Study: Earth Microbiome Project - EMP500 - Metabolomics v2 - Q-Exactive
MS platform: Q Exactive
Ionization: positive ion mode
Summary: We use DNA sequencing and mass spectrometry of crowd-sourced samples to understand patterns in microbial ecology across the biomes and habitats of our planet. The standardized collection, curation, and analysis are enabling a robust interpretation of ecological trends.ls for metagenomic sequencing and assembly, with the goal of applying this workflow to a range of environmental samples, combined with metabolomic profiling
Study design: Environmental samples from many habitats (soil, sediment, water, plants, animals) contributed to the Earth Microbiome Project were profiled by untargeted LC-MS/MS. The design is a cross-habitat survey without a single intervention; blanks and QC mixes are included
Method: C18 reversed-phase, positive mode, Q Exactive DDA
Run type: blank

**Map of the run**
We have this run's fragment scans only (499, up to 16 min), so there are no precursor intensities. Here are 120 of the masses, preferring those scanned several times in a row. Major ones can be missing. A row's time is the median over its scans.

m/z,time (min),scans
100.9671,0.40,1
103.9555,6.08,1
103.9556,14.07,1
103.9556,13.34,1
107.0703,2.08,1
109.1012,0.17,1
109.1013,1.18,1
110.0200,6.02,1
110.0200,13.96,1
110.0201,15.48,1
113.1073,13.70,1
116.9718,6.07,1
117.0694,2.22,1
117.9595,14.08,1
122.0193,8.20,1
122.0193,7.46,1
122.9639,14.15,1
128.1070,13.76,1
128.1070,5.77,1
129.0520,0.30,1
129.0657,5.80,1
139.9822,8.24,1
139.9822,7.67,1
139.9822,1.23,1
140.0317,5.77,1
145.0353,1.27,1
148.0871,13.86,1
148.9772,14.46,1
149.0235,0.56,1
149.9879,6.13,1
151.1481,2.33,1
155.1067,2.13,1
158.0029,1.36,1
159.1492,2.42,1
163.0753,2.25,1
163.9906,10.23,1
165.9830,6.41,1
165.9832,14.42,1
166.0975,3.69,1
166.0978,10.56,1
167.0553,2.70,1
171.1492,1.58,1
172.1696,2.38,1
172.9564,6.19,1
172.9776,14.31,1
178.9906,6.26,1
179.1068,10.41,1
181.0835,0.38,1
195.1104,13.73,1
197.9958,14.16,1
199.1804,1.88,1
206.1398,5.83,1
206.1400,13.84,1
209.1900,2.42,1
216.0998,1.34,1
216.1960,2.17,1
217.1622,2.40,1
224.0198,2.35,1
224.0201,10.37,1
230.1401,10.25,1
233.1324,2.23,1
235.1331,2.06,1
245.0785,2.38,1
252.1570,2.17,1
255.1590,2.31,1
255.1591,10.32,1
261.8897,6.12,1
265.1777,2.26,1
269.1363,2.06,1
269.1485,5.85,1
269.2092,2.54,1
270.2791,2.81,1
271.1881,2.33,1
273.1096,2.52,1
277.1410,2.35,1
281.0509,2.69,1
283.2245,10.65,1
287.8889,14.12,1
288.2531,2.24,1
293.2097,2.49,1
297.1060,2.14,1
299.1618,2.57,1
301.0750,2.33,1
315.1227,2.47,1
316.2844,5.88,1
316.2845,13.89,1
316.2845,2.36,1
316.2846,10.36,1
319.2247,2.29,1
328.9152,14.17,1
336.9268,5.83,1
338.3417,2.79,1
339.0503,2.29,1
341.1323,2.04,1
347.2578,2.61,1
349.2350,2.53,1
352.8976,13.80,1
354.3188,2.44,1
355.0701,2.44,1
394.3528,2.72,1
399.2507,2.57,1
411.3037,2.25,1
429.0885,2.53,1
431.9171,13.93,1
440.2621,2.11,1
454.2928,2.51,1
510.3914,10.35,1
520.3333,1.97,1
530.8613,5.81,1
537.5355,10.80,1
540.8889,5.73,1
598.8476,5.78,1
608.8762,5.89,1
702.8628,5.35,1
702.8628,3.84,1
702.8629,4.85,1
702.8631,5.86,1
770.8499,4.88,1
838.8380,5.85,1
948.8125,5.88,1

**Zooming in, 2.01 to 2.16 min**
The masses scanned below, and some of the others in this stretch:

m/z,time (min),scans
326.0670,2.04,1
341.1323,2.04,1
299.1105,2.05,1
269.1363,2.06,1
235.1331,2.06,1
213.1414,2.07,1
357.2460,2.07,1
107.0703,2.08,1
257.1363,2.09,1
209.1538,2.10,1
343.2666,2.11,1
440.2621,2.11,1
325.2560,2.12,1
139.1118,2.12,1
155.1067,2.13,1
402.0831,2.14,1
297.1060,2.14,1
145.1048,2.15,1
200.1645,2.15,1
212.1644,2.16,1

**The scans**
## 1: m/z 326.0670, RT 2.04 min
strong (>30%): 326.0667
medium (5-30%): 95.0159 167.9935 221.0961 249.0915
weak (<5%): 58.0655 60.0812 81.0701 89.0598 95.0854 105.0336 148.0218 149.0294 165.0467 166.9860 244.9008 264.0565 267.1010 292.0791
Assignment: Mass differences fit H2S to 292.0791. Fragments with one fitting formula: 95.0854 C7H11+, 89.0598 C4H9O2+, 81.0701 C6H9+, 60.0812 C3H10N+, 58.0655 C3H8N+.

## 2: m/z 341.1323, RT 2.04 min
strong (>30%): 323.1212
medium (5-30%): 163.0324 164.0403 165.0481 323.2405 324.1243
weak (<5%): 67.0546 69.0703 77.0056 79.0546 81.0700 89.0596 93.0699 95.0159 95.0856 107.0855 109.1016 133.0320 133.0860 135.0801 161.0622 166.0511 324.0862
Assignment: Mass differences fit H2O to 323.1212. Fragments: 323.1212 C19H19N2OS+, 165.0481 C8H9N2S+. Best ion formula, uncertain: C19H21N2O2S+. Confidence 0.56.

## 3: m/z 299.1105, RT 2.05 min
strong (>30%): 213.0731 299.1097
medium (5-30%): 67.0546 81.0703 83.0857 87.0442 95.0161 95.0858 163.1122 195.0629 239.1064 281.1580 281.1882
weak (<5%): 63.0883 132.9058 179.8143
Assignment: Assigned ions: 213.0731 C8H14NaO5+, 195.0629 C8H12NaO4+. Best ion formula, uncertain: C12H20NaO7+. Confidence 0.59.

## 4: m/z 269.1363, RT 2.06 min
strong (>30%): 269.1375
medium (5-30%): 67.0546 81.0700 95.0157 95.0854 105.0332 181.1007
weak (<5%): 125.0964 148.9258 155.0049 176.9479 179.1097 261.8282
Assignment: Fragments with one fitting formula: 125.0964 C8H13O+, 95.0854 C7H11+, 81.0700 C6H9+, 67.0546 C5H7+.

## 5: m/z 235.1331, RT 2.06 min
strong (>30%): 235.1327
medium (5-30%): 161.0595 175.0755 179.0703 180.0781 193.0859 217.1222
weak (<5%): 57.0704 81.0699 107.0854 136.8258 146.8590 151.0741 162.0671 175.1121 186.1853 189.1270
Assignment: The ion is C14H19O3+. Confidence 1.00.

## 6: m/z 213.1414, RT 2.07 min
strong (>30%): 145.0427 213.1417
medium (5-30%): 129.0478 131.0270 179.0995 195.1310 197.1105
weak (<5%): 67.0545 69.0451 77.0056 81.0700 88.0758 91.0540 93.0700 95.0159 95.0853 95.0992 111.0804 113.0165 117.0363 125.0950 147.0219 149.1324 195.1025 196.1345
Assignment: Mass differences fit H2O to 195.1310.

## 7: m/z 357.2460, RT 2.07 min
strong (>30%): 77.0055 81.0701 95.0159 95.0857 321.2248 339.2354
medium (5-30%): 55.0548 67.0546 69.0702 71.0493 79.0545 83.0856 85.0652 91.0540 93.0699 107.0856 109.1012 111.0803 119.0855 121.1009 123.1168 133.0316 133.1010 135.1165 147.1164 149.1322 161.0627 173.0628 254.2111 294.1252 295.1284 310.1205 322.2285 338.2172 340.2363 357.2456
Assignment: Mass differences fit H2O to 339.2354, 2 H2O to 321.2248. Fragments with one fitting formula: 109.1012 C8H13+, 95.0857 C7H11+, 93.0699 C7H9+, 81.0701 C6H9+, 67.0546 C5H7+. Formula candidates: C20H37O3S+ 0.64.

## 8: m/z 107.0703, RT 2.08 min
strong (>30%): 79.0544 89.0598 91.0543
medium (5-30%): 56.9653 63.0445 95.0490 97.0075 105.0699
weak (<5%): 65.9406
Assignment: Mass differences fit H2O to 89.0598. Fragment formulas: 89.0598 C4H9O2+, 63.0445 C2H7O2+. Tentatively Diethylene glycol, OCCOCCO (C4H10O3, [M+H]+).

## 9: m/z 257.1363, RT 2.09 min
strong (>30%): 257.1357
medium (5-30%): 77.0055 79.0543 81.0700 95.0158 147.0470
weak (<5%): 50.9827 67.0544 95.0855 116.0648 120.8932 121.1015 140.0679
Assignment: Fragments with one fitting formula: 121.1015 C9H13+, 95.0855 C7H11+, 81.0700 C6H9+, 79.0543 C6H7+, 67.0544 C5H7+.

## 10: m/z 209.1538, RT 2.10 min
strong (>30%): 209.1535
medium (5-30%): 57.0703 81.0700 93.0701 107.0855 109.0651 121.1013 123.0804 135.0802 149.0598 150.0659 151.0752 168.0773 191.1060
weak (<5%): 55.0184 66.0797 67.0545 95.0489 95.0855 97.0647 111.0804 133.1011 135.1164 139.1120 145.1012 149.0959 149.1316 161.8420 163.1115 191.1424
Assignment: Mass differences fit H2O to 191.1424, C2H6O to 163.1115, C2H4O2 to 149.1316. Assigned product ions: 135.0802 C9H11O+, 123.0804 C8H11O+, 121.1013 C9H13+, 107.0855 C8H11+, 93.0701 C7H9+, 81.0700 C6H9+. Ion C13H21O2+, likely [M+H]+ of C13H20O2; structure open. Confidence 0.82.

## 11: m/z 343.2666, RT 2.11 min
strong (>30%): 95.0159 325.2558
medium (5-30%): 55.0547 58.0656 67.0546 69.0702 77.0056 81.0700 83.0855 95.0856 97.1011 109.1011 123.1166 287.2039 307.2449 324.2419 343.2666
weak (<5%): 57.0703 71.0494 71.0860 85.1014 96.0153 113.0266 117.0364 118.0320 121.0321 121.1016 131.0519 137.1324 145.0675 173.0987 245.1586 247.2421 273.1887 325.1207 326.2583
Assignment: Mass differences fit H2O to 325.2558. Ion C20H39O2S+, likely [M+H]+ of C20H38O2S; structure open. Confidence 0.74.
Candidates for C20H38O2S [M+H]+, with the chance of each: CCCCCC=CCC=CCCCCCCCCS(=O)CCO (in silico) 18%; other 82%

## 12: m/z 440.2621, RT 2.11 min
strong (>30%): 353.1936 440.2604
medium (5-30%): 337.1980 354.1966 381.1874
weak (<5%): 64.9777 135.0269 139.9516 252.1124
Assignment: Formula candidates: C21H39NNaO7+ 0.25; C27H38NO2S+ 0.24.

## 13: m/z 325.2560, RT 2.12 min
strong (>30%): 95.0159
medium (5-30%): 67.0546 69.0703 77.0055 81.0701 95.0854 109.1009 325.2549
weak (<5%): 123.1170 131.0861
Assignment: Appears at about the same time as scan 11, and together they fit one molecule, C20H38O2S, as [M+H]+ there and [M+H-H2O]+ here. The ion is then C20H37OS+.

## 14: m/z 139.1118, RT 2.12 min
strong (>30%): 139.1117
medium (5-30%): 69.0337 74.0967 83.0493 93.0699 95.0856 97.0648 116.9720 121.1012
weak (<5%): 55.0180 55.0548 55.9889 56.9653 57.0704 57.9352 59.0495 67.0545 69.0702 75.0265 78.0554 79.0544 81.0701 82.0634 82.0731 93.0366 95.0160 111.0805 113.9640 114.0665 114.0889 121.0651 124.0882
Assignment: Mass differences fit H2O to 121.1012, C3H6 to 97.0648, C2H6O to 93.0699, C4H8 to 83.0493. Fragment formulas: 121.1012 C9H13+, 97.0648 C6H9O+, 93.0699 C7H9+, 83.0493 C5H7O+. The ion is C9H15O+. Confidence 1.00.

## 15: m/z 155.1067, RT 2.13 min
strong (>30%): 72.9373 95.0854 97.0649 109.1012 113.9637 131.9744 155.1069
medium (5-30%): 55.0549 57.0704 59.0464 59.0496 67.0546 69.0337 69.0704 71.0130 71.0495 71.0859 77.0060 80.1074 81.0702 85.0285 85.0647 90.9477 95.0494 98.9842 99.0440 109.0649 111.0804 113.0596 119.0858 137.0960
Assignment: Mass differences fit H2O to 137.0960, CH2O2 to 109.1012, C4H8 to 99.0440, C2H4O2 to 95.0854. Assigned product ions: 137.0960 C9H13O+, 109.1012 C8H13+, 97.0649 C6H9O+, 95.0854 C7H11+, 85.0285 C4H5O2+, 67.0546 C5H7+. Ion C9H15O2+, likely [M+H]+ of C9H14O2; structure open. Confidence 0.80.
Candidates for C9H14O2 [M+H]+, with the chance of each: 4-Oxo-2-nonenal, CCCCCC(=O)C=CC=O 12%; 5-pentyl-3H-furan-2-one, CCCCCC1=CCC(=O)O1 10%; 2-propan-2-ylcyclohexane-1,4-dione, CC(C)C1CC(=O)CCC1=O 3%; other 75%

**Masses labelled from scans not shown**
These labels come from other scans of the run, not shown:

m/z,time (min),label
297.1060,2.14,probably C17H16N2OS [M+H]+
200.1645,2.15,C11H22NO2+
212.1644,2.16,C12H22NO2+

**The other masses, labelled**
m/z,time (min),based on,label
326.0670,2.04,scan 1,no label
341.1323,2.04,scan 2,tentatively C19H21N2O2S+
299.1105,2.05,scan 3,tentatively C12H20NaO7+
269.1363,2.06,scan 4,no label
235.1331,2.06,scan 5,C14H19O3+
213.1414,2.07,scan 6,no label
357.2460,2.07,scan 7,no label
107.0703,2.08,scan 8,"tentatively Diethylene glycol, C4H10O3 [M+H]+, usually a lab contaminant"
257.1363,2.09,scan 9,no label
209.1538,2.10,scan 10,probably C13H20O2 [M+H]+
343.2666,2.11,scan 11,probably C20H38O2S [M+H]+
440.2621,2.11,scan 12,no label
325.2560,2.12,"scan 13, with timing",probably [M+H-H2O]+ of the molecule that gives 343.2666 (C20H38O2S)
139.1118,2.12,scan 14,C9H15O+
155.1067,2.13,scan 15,probably C9H14O2 [M+H]+
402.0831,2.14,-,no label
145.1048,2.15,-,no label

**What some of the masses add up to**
- At 2.11 min, 2 masses probably come from one molecule, C20H38O2S: 343.2666 [M+H]+ and 325.2560 [M+H-H2O]+.